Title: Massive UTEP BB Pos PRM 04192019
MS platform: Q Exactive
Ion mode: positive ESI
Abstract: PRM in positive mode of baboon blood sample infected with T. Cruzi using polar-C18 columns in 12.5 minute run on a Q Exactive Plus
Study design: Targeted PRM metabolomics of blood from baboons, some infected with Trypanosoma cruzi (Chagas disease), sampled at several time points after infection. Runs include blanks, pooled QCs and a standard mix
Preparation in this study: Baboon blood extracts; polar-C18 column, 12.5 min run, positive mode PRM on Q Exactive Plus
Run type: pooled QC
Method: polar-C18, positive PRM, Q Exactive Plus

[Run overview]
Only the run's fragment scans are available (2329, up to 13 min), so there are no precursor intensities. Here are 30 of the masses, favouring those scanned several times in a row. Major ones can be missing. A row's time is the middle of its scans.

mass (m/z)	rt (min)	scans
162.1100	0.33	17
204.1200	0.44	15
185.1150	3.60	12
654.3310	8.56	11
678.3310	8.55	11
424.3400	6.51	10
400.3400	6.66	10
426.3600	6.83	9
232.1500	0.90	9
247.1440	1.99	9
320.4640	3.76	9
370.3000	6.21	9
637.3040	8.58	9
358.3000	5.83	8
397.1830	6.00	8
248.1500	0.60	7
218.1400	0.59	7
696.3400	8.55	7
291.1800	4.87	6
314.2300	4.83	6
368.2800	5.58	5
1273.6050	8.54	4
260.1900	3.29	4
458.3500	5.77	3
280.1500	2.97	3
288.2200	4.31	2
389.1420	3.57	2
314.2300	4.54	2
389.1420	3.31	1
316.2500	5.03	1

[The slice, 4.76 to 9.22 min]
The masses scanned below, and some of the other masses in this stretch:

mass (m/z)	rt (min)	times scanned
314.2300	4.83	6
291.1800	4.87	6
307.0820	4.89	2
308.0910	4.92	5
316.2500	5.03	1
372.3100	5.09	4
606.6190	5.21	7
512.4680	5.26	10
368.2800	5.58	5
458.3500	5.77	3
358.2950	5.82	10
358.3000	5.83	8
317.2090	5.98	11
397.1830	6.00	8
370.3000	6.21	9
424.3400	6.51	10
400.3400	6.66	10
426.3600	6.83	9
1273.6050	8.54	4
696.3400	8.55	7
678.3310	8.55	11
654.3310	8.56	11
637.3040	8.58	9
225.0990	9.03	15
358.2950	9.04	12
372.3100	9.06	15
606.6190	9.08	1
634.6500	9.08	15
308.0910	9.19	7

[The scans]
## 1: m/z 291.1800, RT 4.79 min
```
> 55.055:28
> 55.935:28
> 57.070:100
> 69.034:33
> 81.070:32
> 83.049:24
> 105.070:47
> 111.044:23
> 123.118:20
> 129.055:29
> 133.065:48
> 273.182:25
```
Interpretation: C14H27O6+; most likely C14H26O6 as [M+H]+. No structure assigned. This scan alone may not settle the call.
Peak formulas, by exact mass: m/z 133.065 C9H9O+; m/z 129.055 C6H9O3+; m/z 123.118 C9H15+; m/z 111.044 C6H7O2+; m/z 105.070 C8H9+; m/z 83.049 C5H7O+; m/z 81.070 C6H9+; m/z 69.034 C4H5O+; m/z 57.070 C4H9+; m/z 55.055 C4H7+

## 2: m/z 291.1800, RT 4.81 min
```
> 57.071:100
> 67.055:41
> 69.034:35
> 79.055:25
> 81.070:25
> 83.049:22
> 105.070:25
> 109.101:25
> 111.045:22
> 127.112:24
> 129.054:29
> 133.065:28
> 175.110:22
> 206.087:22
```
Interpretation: C14H27O6+; most likely C14H26O6 as [M+H]+. No structure assigned. This scan alone may not settle the call.
Peak formulas, by exact mass: m/z 133.065 C9H9O+; m/z 129.054 C6H9O3+; m/z 127.112 C8H15O+; m/z 111.045 C6H7O2+; m/z 109.101 C8H13+; m/z 105.070 C8H9+; m/z 83.049 C5H7O+; m/z 81.070 C6H9+; m/z 79.055 C6H7+; m/z 69.034 C4H5O+; m/z 67.055 C5H7+; m/z 57.071 C4H9+
Candidates for C14H26O6 [M+H]+, with the chance of each: 6-[2-(2-butoxyethoxy)ethoxy]-6-oxohexanoic acid, CCCCOCCOCCOC(=O)CCCCC(=O)O, p=0.35; something else, p=0.65

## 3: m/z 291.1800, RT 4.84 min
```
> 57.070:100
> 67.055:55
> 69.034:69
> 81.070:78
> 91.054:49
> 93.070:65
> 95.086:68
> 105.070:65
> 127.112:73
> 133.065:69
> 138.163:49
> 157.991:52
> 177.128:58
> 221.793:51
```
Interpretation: C14H27O6+; most likely C14H26O6 as [M+H]+. No structure assigned. This scan alone may not settle the call.
Peak formulas, by exact mass: m/z 177.128 C12H17O+; m/z 133.065 C9H9O+; m/z 127.112 C8H15O+; m/z 105.070 C8H9+; m/z 95.086 C7H11+; m/z 93.070 C7H9+; m/z 91.054 C7H7+; m/z 81.070 C6H9+; m/z 69.034 C4H5O+; m/z 67.055 C5H7+; m/z 57.070 C4H9+
Candidates for C14H26O6 [M+H]+, with the chance of each: 6-[2-(2-butoxyethoxy)ethoxy]-6-oxohexanoic acid, CCCCOCCOCCOC(=O)CCCCC(=O)O, p=0.15; something else, p=0.85

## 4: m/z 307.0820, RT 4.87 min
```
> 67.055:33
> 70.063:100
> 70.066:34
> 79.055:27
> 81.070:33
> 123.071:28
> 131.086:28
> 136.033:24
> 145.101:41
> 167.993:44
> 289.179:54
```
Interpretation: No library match. Formula: undetermined. Small ions: 81.070 C6H9+, 79.055 C6H7+, 70.066 C4H8N+, 67.055 C5H7+. Possible markers: 70.066 (proline immonium).

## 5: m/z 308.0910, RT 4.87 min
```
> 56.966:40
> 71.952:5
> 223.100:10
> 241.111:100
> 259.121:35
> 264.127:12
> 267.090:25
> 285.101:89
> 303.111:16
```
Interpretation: Reads as metal adduct ion.

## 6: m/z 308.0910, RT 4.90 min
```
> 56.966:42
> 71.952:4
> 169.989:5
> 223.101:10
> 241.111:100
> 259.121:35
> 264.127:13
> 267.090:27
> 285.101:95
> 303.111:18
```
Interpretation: Reads as metal adduct ion.

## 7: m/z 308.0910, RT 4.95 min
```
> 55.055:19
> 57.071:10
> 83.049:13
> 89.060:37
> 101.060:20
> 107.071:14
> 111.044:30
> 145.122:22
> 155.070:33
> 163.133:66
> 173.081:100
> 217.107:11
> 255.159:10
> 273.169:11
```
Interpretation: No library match. Tentative formulas, best first: C10H18N3O6S+ 0.18. Small ions: 107.071 C4H11O3+, 89.060 C4H9O2+, 57.071 C4H9+, 55.055 C4H7+. Possible markers: 89.060 (polyethylene glycol unit).

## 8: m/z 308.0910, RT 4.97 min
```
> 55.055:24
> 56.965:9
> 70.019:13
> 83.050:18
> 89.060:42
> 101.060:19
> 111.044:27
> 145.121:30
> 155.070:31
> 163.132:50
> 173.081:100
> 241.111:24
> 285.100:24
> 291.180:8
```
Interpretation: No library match. Formula: undetermined. Small ions: 89.060 C4H9O2+, 55.055 C4H7+. Possible markers: 89.060 (polyethylene glycol unit).

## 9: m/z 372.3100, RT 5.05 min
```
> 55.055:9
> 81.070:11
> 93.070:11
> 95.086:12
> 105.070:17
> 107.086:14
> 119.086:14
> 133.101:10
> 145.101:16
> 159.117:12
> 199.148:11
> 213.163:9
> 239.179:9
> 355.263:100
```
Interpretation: Ion formula C21H42NO4+; adduct and structure open. This scan alone may not settle the call.
Peak formulas, by exact mass: m/z 199.148 C15H19+; m/z 159.117 C12H15+; m/z 145.101 C11H13+; m/z 133.101 C10H13+; m/z 119.086 C9H11+; m/z 107.086 C8H11+; m/z 105.070 C8H9+; m/z 95.086 C7H11+; m/z 93.070 C7H9+; m/z 81.070 C6H9+; m/z 55.055 C4H7+
Candidates for C21H38O4 [M+NH4]+, with the chance of each: Rioprostil, CCCCC(C)(O)CC=CC1C(O)CC(=O)C1CCCCCCCO, p=0.11; something else, p=0.89

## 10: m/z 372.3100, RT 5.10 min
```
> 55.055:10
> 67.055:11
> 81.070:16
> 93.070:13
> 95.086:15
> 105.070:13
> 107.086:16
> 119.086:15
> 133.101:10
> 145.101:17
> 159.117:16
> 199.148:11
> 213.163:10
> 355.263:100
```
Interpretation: Ion formula C21H42NO4+; adduct and structure open. This scan alone may not settle the call.
Peak formulas, by exact mass: m/z 199.148 C15H19+; m/z 159.117 C12H15+; m/z 145.101 C11H13+; m/z 133.101 C10H13+; m/z 119.086 C9H11+; m/z 107.086 C8H11+; m/z 105.070 C8H9+; m/z 95.086 C7H11+; m/z 93.070 C7H9+; m/z 81.070 C6H9+; m/z 67.055 C5H7+; m/z 55.055 C4H7+
Candidates for C21H38O4 [M+NH4]+, with the chance of each: Rioprostil, CCCCC(C)(O)CC=CC1C(O)CC(=O)C1CCCCCCCO, p=0.11; something else, p=0.89

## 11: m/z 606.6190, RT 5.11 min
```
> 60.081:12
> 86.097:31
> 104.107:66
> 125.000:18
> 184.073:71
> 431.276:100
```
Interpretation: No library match. Formula: undetermined. Small ions: 104.107 C5H14NO+, 86.097 C5H12N+, 60.081 C3H10N+. Possible markers: 104.107 (choline).

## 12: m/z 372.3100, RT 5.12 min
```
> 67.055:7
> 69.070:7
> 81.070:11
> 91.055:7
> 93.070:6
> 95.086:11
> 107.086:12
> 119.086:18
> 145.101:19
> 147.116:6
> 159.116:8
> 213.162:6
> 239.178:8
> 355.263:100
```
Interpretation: Ion formula C21H42NO4+; adduct and structure open. This scan alone may not settle the call. Much of the strong signal is not assigned to this ion.

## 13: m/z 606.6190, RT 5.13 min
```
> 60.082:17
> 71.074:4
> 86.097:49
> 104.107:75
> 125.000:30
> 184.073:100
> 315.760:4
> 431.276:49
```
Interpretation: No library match. Formula: undetermined. Small ions: 104.107 C5H14NO+, 86.097 C5H12N+, 60.082 C3H10N+. Possible markers: 104.107 (choline).

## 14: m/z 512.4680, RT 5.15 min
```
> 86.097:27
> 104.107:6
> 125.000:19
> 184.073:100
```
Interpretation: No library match. Formula: undetermined. Small ions: 104.107 C5H14NO+, 86.097 C5H12N+.

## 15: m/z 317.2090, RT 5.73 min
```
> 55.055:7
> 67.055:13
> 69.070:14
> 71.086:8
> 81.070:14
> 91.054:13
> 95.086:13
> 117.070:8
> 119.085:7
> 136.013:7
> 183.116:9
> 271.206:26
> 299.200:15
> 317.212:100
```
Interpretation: Ion formula probably C20H29O3+.
Peak formulas, by exact mass: m/z 317.212 precursor; m/z 299.200 C20H27O2+ (loss of H2O); m/z 271.206 C19H27O+ (loss of CH2O2); m/z 183.116 C14H15+; m/z 119.085 C9H11+; m/z 117.070 C9H9+; m/z 95.086 C7H11+; m/z 91.054 C7H7+; m/z 81.070 C6H9+; m/z 71.086 C5H11+; m/z 69.070 C5H9+; m/z 67.055 C5H7+; m/z 55.055 C4H7+
Candidates for C20H28O3 [M+H]+, with the chance of each: 10-(3-octyloxiran-2-ylidene)deca-2,4,6,8-tetraenoic acid, CCCCCCCCC1OC1=CC=CC=CC=CC=CC(=O)O, p=0.09; C=C1CC23CC1CCC2C1(C)CCCC2(C)C(=O)OC(C21)C3O, p=0.04; something else, p=0.87

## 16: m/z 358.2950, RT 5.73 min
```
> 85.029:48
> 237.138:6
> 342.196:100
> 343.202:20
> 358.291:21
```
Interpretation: Ion formula C20H40NO4+; adduct and structure open. This scan alone may not settle the call.

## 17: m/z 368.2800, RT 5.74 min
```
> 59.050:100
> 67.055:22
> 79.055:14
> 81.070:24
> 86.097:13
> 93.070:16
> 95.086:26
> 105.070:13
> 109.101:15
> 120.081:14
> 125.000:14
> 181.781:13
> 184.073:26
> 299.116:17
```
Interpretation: Ion formula probably C21H38NO4+.
Peak formulas, by exact mass: m/z 120.081 C8H10N+; m/z 109.101 C8H13+; m/z 105.070 C8H9+; m/z 95.086 C7H11+; m/z 93.070 C7H9+; m/z 86.097 C5H12N+; m/z 81.070 C6H9+; m/z 79.055 C6H7+; m/z 67.055 C5H7+; m/z 59.050 C3H7O+

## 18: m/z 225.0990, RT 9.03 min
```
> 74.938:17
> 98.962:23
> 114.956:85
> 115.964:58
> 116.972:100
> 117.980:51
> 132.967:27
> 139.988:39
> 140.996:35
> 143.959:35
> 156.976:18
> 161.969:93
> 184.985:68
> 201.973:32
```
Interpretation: Reads as inorganic or metal-containing ion. This scan alone may not settle the call.

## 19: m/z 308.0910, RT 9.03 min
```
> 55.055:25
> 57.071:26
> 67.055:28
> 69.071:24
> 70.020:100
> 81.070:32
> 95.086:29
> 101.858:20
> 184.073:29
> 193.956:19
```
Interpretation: Ion formula probably C18H14NO4+. This scan alone may not settle the call.

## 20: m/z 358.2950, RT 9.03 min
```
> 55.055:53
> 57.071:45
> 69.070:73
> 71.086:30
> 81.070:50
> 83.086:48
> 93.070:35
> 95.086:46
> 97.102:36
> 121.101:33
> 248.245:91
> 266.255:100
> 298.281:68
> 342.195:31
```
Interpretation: Ion formula C20H40NO4+; adduct and structure open. This scan alone may not settle the call.
Peak formulas, by exact mass: m/z 121.101 C9H13+; m/z 97.102 C7H13+; m/z 95.086 C7H11+; m/z 93.070 C7H9+; m/z 83.086 C6H11+; m/z 81.070 C6H9+; m/z 71.086 C5H11+; m/z 69.070 C5H9+; m/z 57.071 C4H9+; m/z 55.055 C4H7+

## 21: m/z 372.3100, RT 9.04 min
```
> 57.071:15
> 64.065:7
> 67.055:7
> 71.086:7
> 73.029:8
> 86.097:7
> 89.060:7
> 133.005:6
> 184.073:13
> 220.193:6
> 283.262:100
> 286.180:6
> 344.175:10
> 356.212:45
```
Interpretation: Ion formula probably C21H42NO4+.
Peak formulas, by exact mass: m/z 283.262 C18H35O2+ (loss of C3H7NO2); m/z 86.097 C5H12N+; m/z 73.029 C3H5O2+; m/z 71.086 C5H11+; m/z 67.055 C5H7+; m/z 57.071 C4H9+

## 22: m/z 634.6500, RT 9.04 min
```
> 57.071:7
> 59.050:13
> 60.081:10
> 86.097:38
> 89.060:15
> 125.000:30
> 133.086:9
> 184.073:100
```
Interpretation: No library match. Formula: undetermined. Small ions: 89.060 C4H9O2+, 86.097 C5H12N+, 60.081 C3H10N+, 59.050 C3H7O+, 57.071 C4H9+.

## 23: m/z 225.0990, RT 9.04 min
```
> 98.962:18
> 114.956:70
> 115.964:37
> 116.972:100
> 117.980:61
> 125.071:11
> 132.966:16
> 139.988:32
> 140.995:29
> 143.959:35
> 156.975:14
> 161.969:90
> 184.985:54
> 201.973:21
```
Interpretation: Reads as inorganic or metal-containing ion. This scan alone may not settle the call.

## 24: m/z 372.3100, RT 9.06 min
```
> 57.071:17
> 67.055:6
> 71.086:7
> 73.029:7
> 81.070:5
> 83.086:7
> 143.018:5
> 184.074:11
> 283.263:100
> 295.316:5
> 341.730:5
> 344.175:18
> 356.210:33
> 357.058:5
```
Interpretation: Ion formula probably C21H42NO4+.
Peak formulas, by exact mass: m/z 283.263 C18H35O2+ (loss of C3H7NO2); m/z 83.086 C6H11+; m/z 81.070 C6H9+; m/z 73.029 C3H5O2+; m/z 71.086 C5H11+; m/z 67.055 C5H7+; m/z 57.071 C4H9+

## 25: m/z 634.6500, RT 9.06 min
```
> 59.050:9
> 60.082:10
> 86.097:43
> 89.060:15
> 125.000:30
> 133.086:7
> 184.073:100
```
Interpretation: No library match. Formula: undetermined. Small ions: 89.060 C4H9O2+, 86.097 C5H12N+, 60.082 C3H10N+, 59.050 C3H7O+. Possible markers: 89.060 (polyethylene glycol unit).

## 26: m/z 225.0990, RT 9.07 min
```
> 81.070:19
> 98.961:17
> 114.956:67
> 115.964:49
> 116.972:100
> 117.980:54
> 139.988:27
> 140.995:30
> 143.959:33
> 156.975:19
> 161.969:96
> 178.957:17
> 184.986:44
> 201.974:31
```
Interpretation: Reads as inorganic or metal-containing ion. This scan alone may not settle the call.

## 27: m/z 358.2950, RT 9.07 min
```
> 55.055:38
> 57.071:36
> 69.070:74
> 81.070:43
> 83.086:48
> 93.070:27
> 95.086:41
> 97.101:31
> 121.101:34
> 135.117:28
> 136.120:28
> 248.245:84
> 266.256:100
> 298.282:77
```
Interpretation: Ion formula C20H40NO4+; adduct and structure open. This scan alone may not settle the call.
Peak formulas, by exact mass: m/z 135.117 C10H15+; m/z 121.101 C9H13+; m/z 97.101 C7H13+; m/z 95.086 C7H11+; m/z 93.070 C7H9+; m/z 83.086 C6H11+; m/z 81.070 C6H9+; m/z 69.070 C5H9+; m/z 57.071 C4H9+; m/z 55.055 C4H7+

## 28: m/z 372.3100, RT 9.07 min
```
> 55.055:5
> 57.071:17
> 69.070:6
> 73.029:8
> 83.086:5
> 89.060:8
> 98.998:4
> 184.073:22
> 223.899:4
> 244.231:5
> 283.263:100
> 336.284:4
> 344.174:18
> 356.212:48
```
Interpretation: Ion formula probably C21H42NO4+. This scan alone may not settle the call.
Peak formulas, by exact mass: m/z 283.263 C18H35O2+ (loss of C3H7NO2); m/z 83.086 C6H11+; m/z 73.029 C3H5O2+; m/z 69.070 C5H9+; m/z 57.071 C4H9+; m/z 55.055 C4H7+

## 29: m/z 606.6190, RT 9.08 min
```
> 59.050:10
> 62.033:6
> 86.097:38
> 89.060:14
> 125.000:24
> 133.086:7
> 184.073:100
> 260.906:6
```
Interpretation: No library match. Formula: undetermined. Small ions: 89.060 C4H9O2+, 86.097 C5H12N+, 59.050 C3H7O+.

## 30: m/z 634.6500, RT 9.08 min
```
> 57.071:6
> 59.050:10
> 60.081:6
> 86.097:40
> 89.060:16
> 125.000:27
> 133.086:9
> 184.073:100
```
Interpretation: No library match. Formula: undetermined. Small ions: 89.060 C4H9O2+, 86.097 C5H12N+, 60.081 C3H10N+, 59.050 C3H7O+, 57.071 C4H9+. Possible markers: 89.060 (polyethylene glycol unit).

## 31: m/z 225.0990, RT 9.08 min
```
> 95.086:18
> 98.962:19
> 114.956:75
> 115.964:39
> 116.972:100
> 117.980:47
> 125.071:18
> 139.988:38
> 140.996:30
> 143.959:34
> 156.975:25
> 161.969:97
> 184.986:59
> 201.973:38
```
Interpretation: Reads as inorganic or metal-containing ion. This scan alone may not settle the call.

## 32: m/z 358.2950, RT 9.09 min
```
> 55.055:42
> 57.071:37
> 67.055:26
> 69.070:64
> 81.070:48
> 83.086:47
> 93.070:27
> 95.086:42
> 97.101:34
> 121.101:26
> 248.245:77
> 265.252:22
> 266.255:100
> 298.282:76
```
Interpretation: Ion formula C20H40NO4+; adduct and structure open. This scan alone may not settle the call.
Peak formulas, by exact mass: m/z 265.252 C18H33O+ (loss of C2H7NO3); m/z 121.101 C9H13+; m/z 97.101 C7H13+; m/z 95.086 C7H11+; m/z 93.070 C7H9+; m/z 83.086 C6H11+; m/z 81.070 C6H9+; m/z 69.070 C5H9+; m/z 67.055 C5H7+; m/z 57.071 C4H9+; m/z 55.055 C4H7+

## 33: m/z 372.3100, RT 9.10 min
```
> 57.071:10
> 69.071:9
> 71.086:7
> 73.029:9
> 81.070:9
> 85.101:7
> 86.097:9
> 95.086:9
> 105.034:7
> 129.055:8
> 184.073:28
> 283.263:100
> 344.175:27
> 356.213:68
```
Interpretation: Ion formula probably C21H42NO4+. This scan alone may not settle the call.

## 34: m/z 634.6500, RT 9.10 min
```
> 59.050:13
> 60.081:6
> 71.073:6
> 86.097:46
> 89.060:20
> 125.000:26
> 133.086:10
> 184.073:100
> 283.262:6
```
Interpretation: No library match. Formula: undetermined. Small ions: 89.060 C4H9O2+, 86.097 C5H12N+, 60.081 C3H10N+, 59.050 C3H7O+. Possible markers: 89.060 (polyethylene glycol unit).

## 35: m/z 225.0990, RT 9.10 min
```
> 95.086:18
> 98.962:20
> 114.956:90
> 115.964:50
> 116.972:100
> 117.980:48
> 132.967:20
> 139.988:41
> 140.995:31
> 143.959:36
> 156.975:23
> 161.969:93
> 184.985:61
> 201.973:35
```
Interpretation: Reads as inorganic or metal-containing ion. This scan alone may not settle the call.

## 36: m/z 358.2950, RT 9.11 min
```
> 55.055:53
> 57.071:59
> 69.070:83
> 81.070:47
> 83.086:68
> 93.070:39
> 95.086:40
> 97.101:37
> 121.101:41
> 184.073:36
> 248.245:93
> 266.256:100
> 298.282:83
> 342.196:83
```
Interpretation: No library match. Formula: undetermined. Small ions: 121.101 C9H13+, 97.101 C7H13+, 95.086 C7H11+, 93.070 C7H9+, 83.086 C6H11+, 81.070 C6H9+, 69.070 C5H9+, 57.071 C4H9+, 55.055 C4H7+.

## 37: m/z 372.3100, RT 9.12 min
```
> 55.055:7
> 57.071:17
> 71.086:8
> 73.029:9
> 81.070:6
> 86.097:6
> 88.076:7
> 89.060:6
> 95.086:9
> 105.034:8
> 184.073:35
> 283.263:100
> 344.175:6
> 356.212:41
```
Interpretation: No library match. Formula: undetermined. Small ions: 95.086 C7H11+, 89.060 C4H9O2+, 88.076 C4H10NO+, 86.097 C5H12N+, 81.070 C6H9+, 73.029 C3H5O2+, 71.086 C5H11+, 57.071 C4H9+, 55.055 C4H7+.

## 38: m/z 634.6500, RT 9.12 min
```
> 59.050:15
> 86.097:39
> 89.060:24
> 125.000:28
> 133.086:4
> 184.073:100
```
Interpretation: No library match. Formula: undetermined. Small ions: 89.060 C4H9O2+, 86.097 C5H12N+, 59.050 C3H7O+. Possible markers: 89.060 (polyethylene glycol unit).

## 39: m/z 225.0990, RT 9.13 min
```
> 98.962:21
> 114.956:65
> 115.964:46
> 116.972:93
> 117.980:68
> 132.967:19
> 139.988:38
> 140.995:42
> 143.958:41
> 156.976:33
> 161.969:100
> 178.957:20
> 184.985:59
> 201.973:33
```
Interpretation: Reads as inorganic or metal-containing ion. This scan alone may not settle the call.

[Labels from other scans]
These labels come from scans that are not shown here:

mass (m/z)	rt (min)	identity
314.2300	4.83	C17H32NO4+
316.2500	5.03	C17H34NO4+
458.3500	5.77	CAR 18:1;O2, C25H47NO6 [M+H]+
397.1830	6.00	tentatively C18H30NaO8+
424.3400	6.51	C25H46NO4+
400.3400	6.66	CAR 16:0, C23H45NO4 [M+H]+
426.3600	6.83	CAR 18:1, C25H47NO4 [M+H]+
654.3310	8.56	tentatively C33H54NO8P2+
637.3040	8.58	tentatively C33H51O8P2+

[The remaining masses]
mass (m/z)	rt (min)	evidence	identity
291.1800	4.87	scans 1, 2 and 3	probably C14H26O6 [M+H]+
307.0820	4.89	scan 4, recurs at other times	unassigned (perhaps background, or a peak's tail)
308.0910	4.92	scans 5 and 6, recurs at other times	probably a metal adduct ion (perhaps background, or a peak's tail)
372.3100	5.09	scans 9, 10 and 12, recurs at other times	probably C21H42NO4+ (perhaps background, or a peak's tail)
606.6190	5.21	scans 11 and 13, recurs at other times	unassigned (perhaps background, or a peak's tail)
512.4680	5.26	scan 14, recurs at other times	unassigned (perhaps background, or a peak's tail)
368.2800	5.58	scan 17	tentatively C21H38NO4+
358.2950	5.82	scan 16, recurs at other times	probably C20H40NO4+ (perhaps background, or a peak's tail)
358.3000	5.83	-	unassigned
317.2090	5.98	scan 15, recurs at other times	tentatively C20H29O3+ (perhaps background, or a peak's tail)
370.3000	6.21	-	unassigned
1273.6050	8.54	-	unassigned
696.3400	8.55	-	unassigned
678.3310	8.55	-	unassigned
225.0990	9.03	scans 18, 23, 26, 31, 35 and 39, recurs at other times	probably an inorganic or metal-containing ion (perhaps background, or a peak's tail)
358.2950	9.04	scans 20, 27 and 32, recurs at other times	probably C20H40NO4+ (perhaps background, or a peak's tail)
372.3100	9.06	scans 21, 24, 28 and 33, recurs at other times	tentatively C21H42NO4+ (perhaps background, or a peak's tail)
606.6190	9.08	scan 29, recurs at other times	unassigned (perhaps background, or a peak's tail)
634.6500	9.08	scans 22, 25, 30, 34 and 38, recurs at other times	unassigned (perhaps background, or a peak's tail)
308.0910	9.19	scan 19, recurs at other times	tentatively C18H14NO4+ (perhaps background, or a peak's tail)